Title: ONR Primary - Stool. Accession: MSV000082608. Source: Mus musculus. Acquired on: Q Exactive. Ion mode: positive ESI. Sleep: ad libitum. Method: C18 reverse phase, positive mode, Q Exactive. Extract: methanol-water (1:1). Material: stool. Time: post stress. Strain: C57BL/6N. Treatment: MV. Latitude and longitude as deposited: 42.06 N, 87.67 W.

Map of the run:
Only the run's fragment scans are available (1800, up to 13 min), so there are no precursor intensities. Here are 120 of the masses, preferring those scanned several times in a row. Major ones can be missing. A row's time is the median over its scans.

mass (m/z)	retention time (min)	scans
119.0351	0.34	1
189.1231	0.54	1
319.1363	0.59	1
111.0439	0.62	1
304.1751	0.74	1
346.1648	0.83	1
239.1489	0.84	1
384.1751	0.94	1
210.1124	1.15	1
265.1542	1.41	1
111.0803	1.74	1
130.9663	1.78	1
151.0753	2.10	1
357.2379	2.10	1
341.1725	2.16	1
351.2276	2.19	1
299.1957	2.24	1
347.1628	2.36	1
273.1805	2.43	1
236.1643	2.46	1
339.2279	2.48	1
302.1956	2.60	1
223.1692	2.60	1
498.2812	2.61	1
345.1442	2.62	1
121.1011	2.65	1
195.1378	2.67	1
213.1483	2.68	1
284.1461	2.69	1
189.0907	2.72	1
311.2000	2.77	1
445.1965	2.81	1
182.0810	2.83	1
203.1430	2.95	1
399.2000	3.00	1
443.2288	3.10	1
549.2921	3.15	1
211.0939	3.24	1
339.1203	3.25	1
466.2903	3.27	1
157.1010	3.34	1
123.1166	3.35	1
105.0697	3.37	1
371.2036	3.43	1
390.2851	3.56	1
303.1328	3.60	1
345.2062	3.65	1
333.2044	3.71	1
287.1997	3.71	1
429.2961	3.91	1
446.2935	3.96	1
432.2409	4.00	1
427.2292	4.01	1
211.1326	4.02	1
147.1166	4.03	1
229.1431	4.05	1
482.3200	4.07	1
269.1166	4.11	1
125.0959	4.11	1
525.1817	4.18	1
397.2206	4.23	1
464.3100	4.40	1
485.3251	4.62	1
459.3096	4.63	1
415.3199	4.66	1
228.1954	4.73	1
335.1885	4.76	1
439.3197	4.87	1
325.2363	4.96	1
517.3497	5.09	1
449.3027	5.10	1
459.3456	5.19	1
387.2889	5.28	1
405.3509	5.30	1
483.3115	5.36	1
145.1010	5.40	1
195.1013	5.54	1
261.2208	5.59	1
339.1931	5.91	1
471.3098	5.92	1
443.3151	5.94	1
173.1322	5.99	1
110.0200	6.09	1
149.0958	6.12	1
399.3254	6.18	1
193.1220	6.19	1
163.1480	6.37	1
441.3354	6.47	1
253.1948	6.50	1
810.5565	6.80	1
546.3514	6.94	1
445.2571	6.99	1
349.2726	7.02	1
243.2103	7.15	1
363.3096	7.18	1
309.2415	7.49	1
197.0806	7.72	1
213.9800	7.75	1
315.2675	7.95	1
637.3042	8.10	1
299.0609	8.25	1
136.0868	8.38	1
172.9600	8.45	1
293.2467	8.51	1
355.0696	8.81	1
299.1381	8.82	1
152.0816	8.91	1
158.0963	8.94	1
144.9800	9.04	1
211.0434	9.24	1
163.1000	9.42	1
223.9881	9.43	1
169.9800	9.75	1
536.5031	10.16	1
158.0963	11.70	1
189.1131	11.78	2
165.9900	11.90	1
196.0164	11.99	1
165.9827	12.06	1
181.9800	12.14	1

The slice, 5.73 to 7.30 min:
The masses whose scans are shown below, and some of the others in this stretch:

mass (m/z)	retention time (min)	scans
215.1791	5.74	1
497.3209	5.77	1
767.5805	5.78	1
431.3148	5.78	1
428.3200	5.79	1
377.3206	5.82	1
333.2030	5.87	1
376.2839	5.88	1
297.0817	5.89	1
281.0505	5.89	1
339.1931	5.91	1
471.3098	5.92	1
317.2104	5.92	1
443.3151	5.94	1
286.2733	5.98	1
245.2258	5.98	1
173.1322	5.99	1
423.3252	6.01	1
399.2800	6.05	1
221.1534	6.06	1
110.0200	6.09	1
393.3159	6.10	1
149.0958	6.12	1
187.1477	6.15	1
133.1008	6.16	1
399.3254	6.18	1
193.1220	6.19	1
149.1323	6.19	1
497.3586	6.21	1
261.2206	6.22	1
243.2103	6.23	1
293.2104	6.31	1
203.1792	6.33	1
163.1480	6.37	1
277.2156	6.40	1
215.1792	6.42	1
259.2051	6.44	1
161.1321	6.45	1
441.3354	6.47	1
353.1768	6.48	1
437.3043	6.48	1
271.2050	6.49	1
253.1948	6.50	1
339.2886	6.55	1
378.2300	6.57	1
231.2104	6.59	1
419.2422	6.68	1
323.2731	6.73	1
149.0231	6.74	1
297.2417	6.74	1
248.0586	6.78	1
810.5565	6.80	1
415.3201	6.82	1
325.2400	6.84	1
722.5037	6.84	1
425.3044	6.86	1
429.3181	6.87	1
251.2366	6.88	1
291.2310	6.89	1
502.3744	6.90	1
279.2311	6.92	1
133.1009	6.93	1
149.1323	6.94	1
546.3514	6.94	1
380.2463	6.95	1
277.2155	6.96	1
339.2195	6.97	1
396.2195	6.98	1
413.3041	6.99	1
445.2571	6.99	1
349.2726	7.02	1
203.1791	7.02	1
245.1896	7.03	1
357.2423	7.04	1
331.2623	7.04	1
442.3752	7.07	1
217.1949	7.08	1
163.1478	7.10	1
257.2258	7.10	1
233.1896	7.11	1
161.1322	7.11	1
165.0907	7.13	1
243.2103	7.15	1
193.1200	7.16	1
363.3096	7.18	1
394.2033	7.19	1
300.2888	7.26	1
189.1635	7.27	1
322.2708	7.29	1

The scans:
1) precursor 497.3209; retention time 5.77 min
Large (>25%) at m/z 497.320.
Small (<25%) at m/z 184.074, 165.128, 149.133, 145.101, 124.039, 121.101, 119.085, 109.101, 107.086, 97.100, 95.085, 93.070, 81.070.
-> Fragments with one fitting formula: 145.101 C11H13+, 124.039 C6H6NO2+, 121.101 C9H13+, 119.085 C9H11+, 109.101 C8H13+, 107.086 C8H11+, 95.085 C7H11+, 93.070 C7H9+, 81.070 C6H9+.

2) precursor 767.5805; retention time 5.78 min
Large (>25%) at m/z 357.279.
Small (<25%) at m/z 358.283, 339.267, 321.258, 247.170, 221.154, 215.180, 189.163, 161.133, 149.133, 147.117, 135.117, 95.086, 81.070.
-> [M+H]+ of C48H78O7; a weak lead is CC(CCC(=O)OC1CCC2(C)C(CCC3C2CC(O)C2(C)C(C(C)CCC(=O)O)CCC32)C1)C1CCC2C3CCC4CC(O)CCC4(C)C3CC(O)C12C or something close to it. Estimated probability 0.51. Class: Steroids and steroid derivatives.
Assigned peaks:
357.279 = C24H37O2+
339.267 = C24H35O+
321.258 = C24H33+
247.170 = C16H23O2+
221.154 = C14H21O2+
215.180 = C16H23+
189.163 = C14H21+
161.133 = C12H17+
149.133 = C11H17+
147.117 = C11H15+
135.117 = C10H15+
95.086 = C7H11+
81.070 = C6H9+

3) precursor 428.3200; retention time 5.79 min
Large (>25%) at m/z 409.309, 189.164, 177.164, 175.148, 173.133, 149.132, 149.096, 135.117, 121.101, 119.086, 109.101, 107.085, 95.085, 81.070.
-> Ranked ion formulas (unconfirmed): C24H46NO3S+ 0.81. The first would be C24H45NO3S as [M+H]+. Assuming C24H46NO3S+: assigned product ions: 189.164 C14H21+, 177.164 C13H21+, 175.148 C13H19+, 173.133 C13H17+, 149.132 C11H17+, 149.096 C10H13O+, 135.117 C10H15+, 121.101 C9H13+, 119.086 C9H11+, 109.101 C8H13+, 107.085 C8H11+, 95.085 C7H11+, 81.070 C6H9+.

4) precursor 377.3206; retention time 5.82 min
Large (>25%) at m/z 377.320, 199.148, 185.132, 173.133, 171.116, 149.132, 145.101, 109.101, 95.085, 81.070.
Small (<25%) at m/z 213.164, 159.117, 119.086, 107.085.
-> Tentative composition C28H41+. Estimated probability 0.74.
Assigned peaks:
377.320 = C28H41+ precursor
213.164 = C16H21+
199.148 = C15H19+
185.132 = C14H17+
173.133 = C13H17+
171.116 = C13H15+
159.117 = C12H15+
149.132 = C11H17+
145.101 = C11H13+
119.086 = C9H11+
109.101 = C8H13+
107.085 = C8H11+
95.085 = C7H11+
81.070 = C6H9+

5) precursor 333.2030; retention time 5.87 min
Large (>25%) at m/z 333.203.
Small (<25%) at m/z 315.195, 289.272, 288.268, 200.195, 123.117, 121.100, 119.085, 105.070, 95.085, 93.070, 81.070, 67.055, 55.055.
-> C18H30NaO4+; most likely C18H30O4 as [M+Na]+. No structure assigned. A better scan would help confirm this. Estimated probability 0.91.
Assigned peaks:
333.203 = C18H30NaO4+ precursor
123.117 = C9H15+
121.100 = C9H13+
119.085 = C9H11+
105.070 = C8H9+
95.085 = C7H11+
93.070 = C7H9+
81.070 = C6H9+
67.055 = C5H7+
55.055 = C4H7+

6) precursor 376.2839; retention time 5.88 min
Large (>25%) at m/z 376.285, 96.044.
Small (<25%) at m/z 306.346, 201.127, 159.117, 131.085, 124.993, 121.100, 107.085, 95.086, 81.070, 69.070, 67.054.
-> Composition C23H38NO3+; not identified further. Estimated probability 0.99.
Assigned peaks:
376.285 = C23H38NO3+ precursor
201.127 = C14H17O+
159.117 = C12H15+
131.085 = C10H11+
121.100 = C9H13+
107.085 = C8H11+
96.044 = C5H6NO+
95.086 = C7H11+
81.070 = C6H9+
69.070 = C5H9+
67.054 = C5H7+

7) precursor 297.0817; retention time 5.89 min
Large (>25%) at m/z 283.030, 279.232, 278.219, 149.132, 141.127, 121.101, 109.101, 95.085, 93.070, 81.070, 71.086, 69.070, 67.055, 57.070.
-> Fragments with one fitting formula: 95.085 C7H11+, 93.070 C7H9+, 81.070 C6H9+, 71.086 C5H11+, 69.070 C5H9+, 67.055 C5H7+, 57.070 C4H9+.

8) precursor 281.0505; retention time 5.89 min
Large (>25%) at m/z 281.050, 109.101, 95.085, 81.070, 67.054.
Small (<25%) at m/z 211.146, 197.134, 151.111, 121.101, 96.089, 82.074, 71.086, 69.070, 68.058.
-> Likely siloxane background ion. A better scan would help confirm this. Estimated probability 0.93.

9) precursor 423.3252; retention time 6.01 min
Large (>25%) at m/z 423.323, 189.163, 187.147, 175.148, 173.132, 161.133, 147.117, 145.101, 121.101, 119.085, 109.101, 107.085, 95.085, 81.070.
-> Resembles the [M+H-H2O]+ spectrum of enoxolone (CC1(C(=O)O)CCC2(C)CCC3(C)C(=CC(=O)C4C5(C)CCC(O)C(C)(C)C5CCC43C)C2C1, m/z 453.3363); the precursor differs by -CH2O. Ion formula C29H43O2+. Treat the relationship as a lead only.
Assigned peaks:
423.323 = C29H43O2+ precursor
189.163 = C14H21+
187.147 = C14H19+
175.148 = C13H19+
173.132 = C13H17+
161.133 = C12H17+
147.117 = C11H15+
145.101 = C11H13+
121.101 = C9H13+
119.085 = C9H11+
109.101 = C8H13+
107.085 = C8H11+
95.085 = C7H11+
81.070 = C6H9+

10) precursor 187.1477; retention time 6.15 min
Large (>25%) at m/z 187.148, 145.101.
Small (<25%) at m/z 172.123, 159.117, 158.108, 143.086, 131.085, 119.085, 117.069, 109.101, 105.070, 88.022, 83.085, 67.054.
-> Composition C14H19+; not identified further. Estimated probability 1.00.
Assigned peaks:
187.148 = C14H19+ precursor
159.117 = C12H15+ (C2H4 lost)
145.101 = C11H13+ (C3H6 lost)
131.085 = C10H11+ (C4H8 lost)
119.085 = C9H11+ (C5H8 lost)
117.069 = C9H9+ (C5H10 lost)
109.101 = C8H13+ (C6H6 lost)
105.070 = C8H9+ (C6H10 lost)
83.085 = C6H11+
67.054 = C5H7+

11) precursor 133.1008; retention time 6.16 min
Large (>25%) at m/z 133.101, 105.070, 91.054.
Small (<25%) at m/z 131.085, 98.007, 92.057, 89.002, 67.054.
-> Composition C10H13+; not identified further. Estimated probability 1.00.
Assigned peaks:
133.101 = C10H13+ precursor
105.070 = C8H9+ (C2H4 lost)
91.054 = C7H7+ (C3H6 lost)

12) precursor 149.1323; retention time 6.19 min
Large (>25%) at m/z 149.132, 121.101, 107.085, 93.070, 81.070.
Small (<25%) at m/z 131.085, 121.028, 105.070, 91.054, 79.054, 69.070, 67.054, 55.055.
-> Composition C11H17+; not identified further. Estimated probability 1.00.
Assigned peaks:
149.132 = C11H17+ precursor
121.101 = C9H13+ (C2H4 lost)
107.085 = C8H11+ (C3H6 lost)
105.070 = C8H9+ (C3H8 lost)
93.070 = C7H9+ (C4H8 lost)
91.054 = C7H7+ (C4H10 lost)
81.070 = C6H9+ (C5H8 lost)
79.054 = C6H7+ (C5H10 lost)
69.070 = C5H9+ (C6H8 lost)
67.054 = C5H7+ (C6H10 lost)
55.055 = C4H7+ (C7H10 lost)

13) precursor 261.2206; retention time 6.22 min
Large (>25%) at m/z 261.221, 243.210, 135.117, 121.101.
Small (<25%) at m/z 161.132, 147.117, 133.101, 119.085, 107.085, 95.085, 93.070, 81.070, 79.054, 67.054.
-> Composition C18H29O+; not identified further. Estimated probability 1.00.
Assigned peaks:
261.221 = C18H29O+ precursor
243.210 = C18H27+ (H2O lost)
161.132 = C12H17+
147.117 = C11H15+
135.117 = C10H15+
133.101 = C10H13+
121.101 = C9H13+
119.085 = C9H11+
107.085 = C8H11+
95.085 = C7H11+
93.070 = C7H9+
81.070 = C6H9+
79.054 = C6H7+
67.054 = C5H7+

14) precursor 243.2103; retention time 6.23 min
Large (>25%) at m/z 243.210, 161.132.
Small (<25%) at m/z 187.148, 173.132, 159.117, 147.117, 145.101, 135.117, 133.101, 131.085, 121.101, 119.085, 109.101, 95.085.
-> Composition C18H27+; not identified further. Estimated probability 1.00.
Assigned peaks:
243.210 = C18H27+ precursor
187.148 = C14H19+ (C4H8 lost)
173.132 = C13H17+ (C5H10 lost)
161.132 = C12H17+ (C6H10 lost)
159.117 = C12H15+ (C6H12 lost)
147.117 = C11H15+ (C7H12 lost)
145.101 = C11H13+ (C7H14 lost)
135.117 = C10H15+
133.101 = C10H13+
131.085 = C10H11+
121.101 = C9H13+
119.085 = C9H11+
109.101 = C8H13+
95.085 = C7H11+

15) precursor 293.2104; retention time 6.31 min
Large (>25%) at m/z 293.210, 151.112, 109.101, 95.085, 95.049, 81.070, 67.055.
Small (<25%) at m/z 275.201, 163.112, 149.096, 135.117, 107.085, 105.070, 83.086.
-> Composition C18H29O3+; not identified further. Estimated probability 1.00.
Assigned peaks:
293.210 = C18H29O3+ precursor
275.201 = C18H27O2+ (H2O lost)
163.112 = C11H15O+
151.112 = C10H15O+
149.096 = C10H13O+
135.117 = C10H15+
109.101 = C8H13+
107.085 = C8H11+
105.070 = C8H9+
95.085 = C7H11+
95.049 = C6H7O+
83.086 = C6H11+
81.070 = C6H9+
67.055 = C5H7+

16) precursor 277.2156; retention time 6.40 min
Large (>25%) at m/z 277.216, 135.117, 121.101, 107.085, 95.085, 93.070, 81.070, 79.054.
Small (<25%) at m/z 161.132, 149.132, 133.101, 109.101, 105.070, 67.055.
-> Composition C18H29O2+; not identified further. Estimated probability 1.00.
Assigned peaks:
277.216 = C18H29O2+ precursor
161.132 = C12H17+
149.132 = C11H17+
135.117 = C10H15+
133.101 = C10H13+
121.101 = C9H13+
109.101 = C8H13+
107.085 = C8H11+
105.070 = C8H9+
95.085 = C7H11+
93.070 = C7H9+
81.070 = C6H9+
79.054 = C6H7+
67.055 = C5H7+

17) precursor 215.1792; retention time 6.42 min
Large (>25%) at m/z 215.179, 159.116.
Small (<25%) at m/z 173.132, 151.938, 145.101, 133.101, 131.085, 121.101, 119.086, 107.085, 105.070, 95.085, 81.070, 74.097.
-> Composition C16H23+; not identified further. Estimated probability 1.00.
Assigned peaks:
215.179 = C16H23+ precursor
173.132 = C13H17+ (C3H6 lost)
159.116 = C12H15+ (C4H8 lost)
145.101 = C11H13+ (C5H10 lost)
133.101 = C10H13+ (C6H10 lost)
131.085 = C10H11+ (C6H12 lost)
121.101 = C9H13+ (C7H10 lost)
119.086 = C9H11+ (C7H12 lost)
107.085 = C8H11+
105.070 = C8H9+
95.085 = C7H11+
81.070 = C6H9+

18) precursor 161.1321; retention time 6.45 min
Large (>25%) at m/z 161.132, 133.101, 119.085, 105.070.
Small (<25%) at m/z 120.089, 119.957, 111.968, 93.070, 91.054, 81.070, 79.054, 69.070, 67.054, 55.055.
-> Composition C12H17+; not identified further. Estimated probability 0.99.
Assigned peaks:
161.132 = C12H17+ precursor
133.101 = C10H13+ (C2H4 lost)
119.085 = C9H11+ (C3H6 lost)
105.070 = C8H9+ (C4H8 lost)
93.070 = C7H9+ (C5H8 lost)
91.054 = C7H7+ (C5H10 lost)
81.070 = C6H9+ (C6H8 lost)
79.054 = C6H7+ (C6H10 lost)
69.070 = C5H9+ (C7H8 lost)
67.054 = C5H7+ (C7H10 lost)

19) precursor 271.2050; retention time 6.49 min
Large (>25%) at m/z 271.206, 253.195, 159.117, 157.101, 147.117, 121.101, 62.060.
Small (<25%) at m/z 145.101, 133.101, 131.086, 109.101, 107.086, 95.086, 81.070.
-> Composition C19H27O+; not identified further. Estimated probability 1.00. Class: Steroids and steroid derivatives.
Assigned peaks:
271.206 = C19H27O+ precursor
253.195 = C19H25+ (H2O lost)
159.117 = C12H15+
157.101 = C12H13+
147.117 = C11H15+
145.101 = C11H13+
133.101 = C10H13+
131.086 = C10H11+
121.101 = C9H13+
109.101 = C8H13+
107.086 = C8H11+
95.086 = C7H11+
81.070 = C6H9+

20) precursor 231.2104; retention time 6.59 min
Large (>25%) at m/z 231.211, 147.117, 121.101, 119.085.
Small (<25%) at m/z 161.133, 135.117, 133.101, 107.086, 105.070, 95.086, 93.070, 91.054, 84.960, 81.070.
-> Composition C17H27+; not identified further. A better scan would help confirm this. Estimated probability 0.98.
Assigned peaks:
231.211 = C17H27+ precursor
161.133 = C12H17+ (C5H10 lost)
147.117 = C11H15+ (C6H12 lost)
135.117 = C10H15+ (C7H12 lost)
133.101 = C10H13+ (C7H14 lost)
121.101 = C9H13+
119.085 = C9H11+
107.086 = C8H11+
105.070 = C8H9+
95.086 = C7H11+
93.070 = C7H9+
91.054 = C7H7+
81.070 = C6H9+

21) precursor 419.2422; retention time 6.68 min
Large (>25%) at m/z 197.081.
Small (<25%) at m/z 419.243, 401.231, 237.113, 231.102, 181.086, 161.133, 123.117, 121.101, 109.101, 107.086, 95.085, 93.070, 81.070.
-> Composition C24H35O6+; not identified further. Estimated probability 0.99. Class: Prenol lipids.
Assigned peaks:
419.243 = C24H35O6+ precursor
237.113 = C13H17O4+
231.102 = C14H15O3+
197.081 = C10H13O4+
181.086 = C10H13O3+
123.117 = C9H15+
121.101 = C9H13+
109.101 = C8H13+
107.086 = C8H11+
95.085 = C7H11+
93.070 = C7H9+
81.070 = C6H9+

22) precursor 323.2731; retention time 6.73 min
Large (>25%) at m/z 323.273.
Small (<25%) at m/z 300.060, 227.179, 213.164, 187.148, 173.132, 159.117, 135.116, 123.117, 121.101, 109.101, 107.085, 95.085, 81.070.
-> Composition C24H35+; not identified further. Estimated probability 0.94.
Assigned peaks:
323.273 = C24H35+ precursor
227.179 = C17H23+ (C7H12 lost)
213.164 = C16H21+
187.148 = C14H19+
173.132 = C13H17+
159.117 = C12H15+
135.116 = C10H15+
123.117 = C9H15+
121.101 = C9H13+
109.101 = C8H13+
107.085 = C8H11+
95.085 = C7H11+
81.070 = C6H9+

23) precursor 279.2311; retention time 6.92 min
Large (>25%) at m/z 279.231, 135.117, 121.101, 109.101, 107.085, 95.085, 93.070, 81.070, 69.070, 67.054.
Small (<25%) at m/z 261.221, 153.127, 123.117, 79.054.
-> Composition C18H31O2+; not identified further. Estimated probability 1.00. Class: Fatty Acyls. May be an in-source fragment.
Assigned peaks:
279.231 = C18H31O2+ precursor
261.221 = C18H29O+ (H2O lost)
153.127 = C10H17O+
135.117 = C10H15+
123.117 = C9H15+
121.101 = C9H13+
109.101 = C8H13+
107.085 = C8H11+
95.085 = C7H11+
93.070 = C7H9+
81.070 = C6H9+
79.054 = C6H7+
69.070 = C5H9+
67.054 = C5H7+

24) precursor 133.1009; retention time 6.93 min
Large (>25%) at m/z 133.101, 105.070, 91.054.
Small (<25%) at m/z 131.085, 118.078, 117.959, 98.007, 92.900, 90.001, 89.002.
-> Composition C10H13+; not identified further. Estimated probability 1.00.
Assigned peaks:
133.101 = C10H13+ precursor
105.070 = C8H9+ (C2H4 lost)
91.054 = C7H7+ (C3H6 lost)

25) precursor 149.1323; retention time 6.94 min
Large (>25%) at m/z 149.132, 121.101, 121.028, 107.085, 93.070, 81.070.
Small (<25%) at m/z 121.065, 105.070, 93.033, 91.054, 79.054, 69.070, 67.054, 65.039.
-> Composition C11H17+; not identified further. Estimated probability 1.00.
Assigned peaks:
149.132 = C11H17+ precursor
121.101 = C9H13+ (C2H4 lost)
107.085 = C8H11+ (C3H6 lost)
105.070 = C8H9+ (C3H8 lost)
93.070 = C7H9+ (C4H8 lost)
91.054 = C7H7+ (C4H10 lost)
81.070 = C6H9+ (C5H8 lost)
79.054 = C6H7+ (C5H10 lost)
69.070 = C5H9+ (C6H8 lost)
67.054 = C5H7+ (C6H10 lost)

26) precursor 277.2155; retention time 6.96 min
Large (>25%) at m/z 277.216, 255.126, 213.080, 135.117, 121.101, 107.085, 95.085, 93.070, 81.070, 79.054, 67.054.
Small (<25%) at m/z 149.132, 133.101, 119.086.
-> Composition C18H29O2+; not identified further. Estimated probability 1.00.
Assigned peaks:
277.216 = C18H29O2+ precursor
149.132 = C11H17+
135.117 = C10H15+
133.101 = C10H13+
121.101 = C9H13+
119.086 = C9H11+
107.085 = C8H11+
95.085 = C7H11+
93.070 = C7H9+
81.070 = C6H9+
79.054 = C6H7+
67.054 = C5H7+

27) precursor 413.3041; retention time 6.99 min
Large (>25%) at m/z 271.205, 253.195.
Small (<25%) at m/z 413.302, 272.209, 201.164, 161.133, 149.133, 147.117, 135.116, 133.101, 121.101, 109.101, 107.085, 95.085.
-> Composition C27H41O3+; not identified further. Estimated probability 1.00.
Assigned peaks:
413.302 = C27H41O3+ precursor
271.205 = C19H27O+
253.195 = C19H25+
201.164 = C15H21+
161.133 = C12H17+
149.133 = C11H17+
147.117 = C11H15+
135.116 = C10H15+
133.101 = C10H13+
121.101 = C9H13+
109.101 = C8H13+
107.085 = C8H11+
95.085 = C7H11+

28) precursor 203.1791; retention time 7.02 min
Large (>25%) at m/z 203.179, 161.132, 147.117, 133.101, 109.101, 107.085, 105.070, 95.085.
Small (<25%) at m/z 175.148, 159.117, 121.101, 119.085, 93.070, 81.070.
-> Composition C15H23+; not identified further. Estimated probability 1.00.
Assigned peaks:
203.179 = C15H23+ precursor
175.148 = C13H19+ (C2H4 lost)
161.132 = C12H17+ (C3H6 lost)
159.117 = C12H15+ (C3H8 lost)
147.117 = C11H15+ (C4H8 lost)
133.101 = C10H13+ (C5H10 lost)
121.101 = C9H13+ (C6H10 lost)
119.085 = C9H11+ (C6H12 lost)
109.101 = C8H13+ (C7H10 lost)
107.085 = C8H11+ (C7H12 lost)
105.070 = C8H9+ (C7H14 lost)
95.085 = C7H11+
93.070 = C7H9+
81.070 = C6H9+

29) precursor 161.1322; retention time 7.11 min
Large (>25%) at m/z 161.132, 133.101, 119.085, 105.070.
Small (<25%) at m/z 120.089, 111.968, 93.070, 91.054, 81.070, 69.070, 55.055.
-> Composition C12H17+; not identified further. Estimated probability 0.99.
Assigned peaks:
161.132 = C12H17+ precursor
133.101 = C10H13+ (C2H4 lost)
119.085 = C9H11+ (C3H6 lost)
105.070 = C8H9+ (C4H8 lost)
93.070 = C7H9+ (C5H8 lost)
91.054 = C7H7+ (C5H10 lost)
81.070 = C6H9+ (C6H8 lost)
69.070 = C5H9+ (C7H8 lost)
55.055 = C4H7+

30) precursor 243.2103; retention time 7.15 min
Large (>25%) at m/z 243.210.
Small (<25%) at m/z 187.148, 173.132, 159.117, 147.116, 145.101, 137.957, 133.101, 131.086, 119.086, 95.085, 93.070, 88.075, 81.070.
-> Composition C18H27+; not identified further. Estimated probability 1.00.
Assigned peaks:
243.210 = C18H27+ precursor
187.148 = C14H19+ (C4H8 lost)
173.132 = C13H17+ (C5H10 lost)
159.117 = C12H15+ (C6H12 lost)
147.116 = C11H15+ (C7H12 lost)
145.101 = C11H13+ (C7H14 lost)
133.101 = C10H13+
131.086 = C10H11+
119.086 = C9H11+
95.085 = C7H11+
93.070 = C7H9+
81.070 = C6H9+

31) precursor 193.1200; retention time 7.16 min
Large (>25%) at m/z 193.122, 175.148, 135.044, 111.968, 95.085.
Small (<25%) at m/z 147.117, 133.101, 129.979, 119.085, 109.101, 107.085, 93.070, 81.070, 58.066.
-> Composition C12H17O2+; not identified further. Estimated probability 0.92.
Assigned peaks:
193.122 = C12H17O2+ precursor
147.117 = C11H15+ (CH2O2 lost)
135.044 = C8H7O2+ (C4H10 lost)
133.101 = C10H13+ (C2H4O2 lost)
119.085 = C9H11+ (C3H6O2 lost)
109.101 = C8H13+ (C4H4O2 lost)
107.085 = C8H11+ (C4H6O2 lost)
95.085 = C7H11+ (C5H6O2 lost)
93.070 = C7H9+
81.070 = C6H9+

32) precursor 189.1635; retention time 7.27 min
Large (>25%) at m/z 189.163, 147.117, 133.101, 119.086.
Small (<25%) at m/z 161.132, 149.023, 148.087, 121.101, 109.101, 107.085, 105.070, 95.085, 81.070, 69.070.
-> Composition C14H21+; not identified further. Estimated probability 1.00.
Assigned peaks:
189.163 = C14H21+ precursor
161.132 = C12H17+ (C2H4 lost)
147.117 = C11H15+ (C3H6 lost)
133.101 = C10H13+ (C4H8 lost)
121.101 = C9H13+ (C5H8 lost)
119.086 = C9H11+ (C5H10 lost)
109.101 = C8H13+ (C6H8 lost)
107.085 = C8H11+ (C6H10 lost)
105.070 = C8H9+ (C6H12 lost)
95.085 = C7H11+ (C7H10 lost)
81.070 = C6H9+
69.070 = C5H9+

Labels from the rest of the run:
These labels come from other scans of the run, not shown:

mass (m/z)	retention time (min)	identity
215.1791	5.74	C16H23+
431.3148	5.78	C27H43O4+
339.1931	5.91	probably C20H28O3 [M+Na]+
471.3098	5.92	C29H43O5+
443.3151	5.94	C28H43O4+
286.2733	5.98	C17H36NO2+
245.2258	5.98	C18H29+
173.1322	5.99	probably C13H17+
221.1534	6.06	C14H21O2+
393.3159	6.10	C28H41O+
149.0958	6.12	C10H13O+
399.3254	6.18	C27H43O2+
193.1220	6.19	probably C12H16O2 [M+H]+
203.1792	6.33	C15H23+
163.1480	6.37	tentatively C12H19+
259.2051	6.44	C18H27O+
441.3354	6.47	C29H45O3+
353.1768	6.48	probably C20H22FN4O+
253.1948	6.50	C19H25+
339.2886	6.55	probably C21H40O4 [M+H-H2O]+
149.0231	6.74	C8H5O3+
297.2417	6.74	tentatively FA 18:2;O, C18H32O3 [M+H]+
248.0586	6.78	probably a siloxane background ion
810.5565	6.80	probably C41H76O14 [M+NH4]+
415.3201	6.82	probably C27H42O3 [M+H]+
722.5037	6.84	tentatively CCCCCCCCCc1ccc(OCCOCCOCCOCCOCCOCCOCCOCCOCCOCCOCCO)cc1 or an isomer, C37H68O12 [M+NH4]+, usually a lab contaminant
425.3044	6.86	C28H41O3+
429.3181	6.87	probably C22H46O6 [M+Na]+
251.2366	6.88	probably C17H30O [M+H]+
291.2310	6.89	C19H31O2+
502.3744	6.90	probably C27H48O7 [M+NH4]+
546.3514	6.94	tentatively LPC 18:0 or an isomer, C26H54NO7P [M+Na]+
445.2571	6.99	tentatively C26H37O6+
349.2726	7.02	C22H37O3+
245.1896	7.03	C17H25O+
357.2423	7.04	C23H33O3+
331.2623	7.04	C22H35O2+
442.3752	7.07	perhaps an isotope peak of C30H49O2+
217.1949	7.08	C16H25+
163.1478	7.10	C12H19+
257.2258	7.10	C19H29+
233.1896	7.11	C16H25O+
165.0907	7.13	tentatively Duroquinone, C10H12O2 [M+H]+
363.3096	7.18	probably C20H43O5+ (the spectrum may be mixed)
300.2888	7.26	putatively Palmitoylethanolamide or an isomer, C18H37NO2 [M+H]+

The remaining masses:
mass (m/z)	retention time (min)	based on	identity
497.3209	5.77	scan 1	unlabelled
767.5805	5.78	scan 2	tentatively CC(CCC(=O)OC1CCC2(C)C(CCC3C2CC(O)C2(C)C(C(C)CCC(=O)O)CCC32)C1)C1CCC2C3CCC4CC(O)CCC4(C)C3CC(O)C12C or an isomer, C48H78O7 [M+H]+
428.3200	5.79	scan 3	unlabelled
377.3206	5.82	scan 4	tentatively C28H41+
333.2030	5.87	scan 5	probably C18H30O4 [M+Na]+
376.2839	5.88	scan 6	C23H38NO3+
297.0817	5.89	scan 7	unlabelled
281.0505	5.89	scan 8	probably a siloxane background ion
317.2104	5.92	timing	probably [M+H]+ of the molecule that gives 339.1931 (C20H28O3)
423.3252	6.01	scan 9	C29H43O2+
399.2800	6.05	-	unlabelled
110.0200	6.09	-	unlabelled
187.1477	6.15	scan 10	C14H19+
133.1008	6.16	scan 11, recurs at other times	C10H13+ (perhaps background, or a peak's tail)
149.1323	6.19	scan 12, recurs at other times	C11H17+ (perhaps background, or a peak's tail)
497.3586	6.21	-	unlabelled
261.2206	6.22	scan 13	C18H29O+
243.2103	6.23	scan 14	C18H27+
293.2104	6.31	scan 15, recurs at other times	C18H29O3+ (perhaps background, or a peak's tail)
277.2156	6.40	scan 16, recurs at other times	C18H29O2+ (perhaps background, or a peak's tail)
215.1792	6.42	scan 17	C16H23+
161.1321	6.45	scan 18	C12H17+
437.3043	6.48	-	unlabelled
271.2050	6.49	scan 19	C19H27O+
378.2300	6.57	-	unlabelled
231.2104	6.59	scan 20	probably C17H27+
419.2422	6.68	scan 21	C24H35O6+
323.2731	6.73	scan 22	C24H35+
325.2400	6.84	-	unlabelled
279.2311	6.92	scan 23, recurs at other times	C18H31O2+ (perhaps background, or a peak's tail)
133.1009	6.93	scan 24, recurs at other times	C10H13+ (perhaps background, or a peak's tail)
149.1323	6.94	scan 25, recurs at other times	C11H17+ (perhaps background, or a peak's tail)
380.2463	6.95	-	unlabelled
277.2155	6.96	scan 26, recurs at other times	C18H29O2+ (perhaps background, or a peak's tail)
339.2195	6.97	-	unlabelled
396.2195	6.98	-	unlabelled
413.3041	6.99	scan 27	C27H41O3+
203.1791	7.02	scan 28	C15H23+
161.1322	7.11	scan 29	C12H17+
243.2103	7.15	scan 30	C18H27+
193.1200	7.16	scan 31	C12H17O2+
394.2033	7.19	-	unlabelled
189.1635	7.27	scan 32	C14H21+
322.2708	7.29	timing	probably [M+Na]+ of the molecule that gives 300.2888 (putatively Palmitoylethanolamide or an isomer)

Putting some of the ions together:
- At 5.91 min, 2 masses probably come from one molecule, C20H28O3: 339.1931 [M+Na]+ and 317.2104 [M+H]+.
- At 7.26 min, 2 masses probably come from one molecule, putatively Palmitoylethanolamide or an isomer (C18H37NO2): 300.2888 [M+H]+ and 322.2708 [M+Na]+.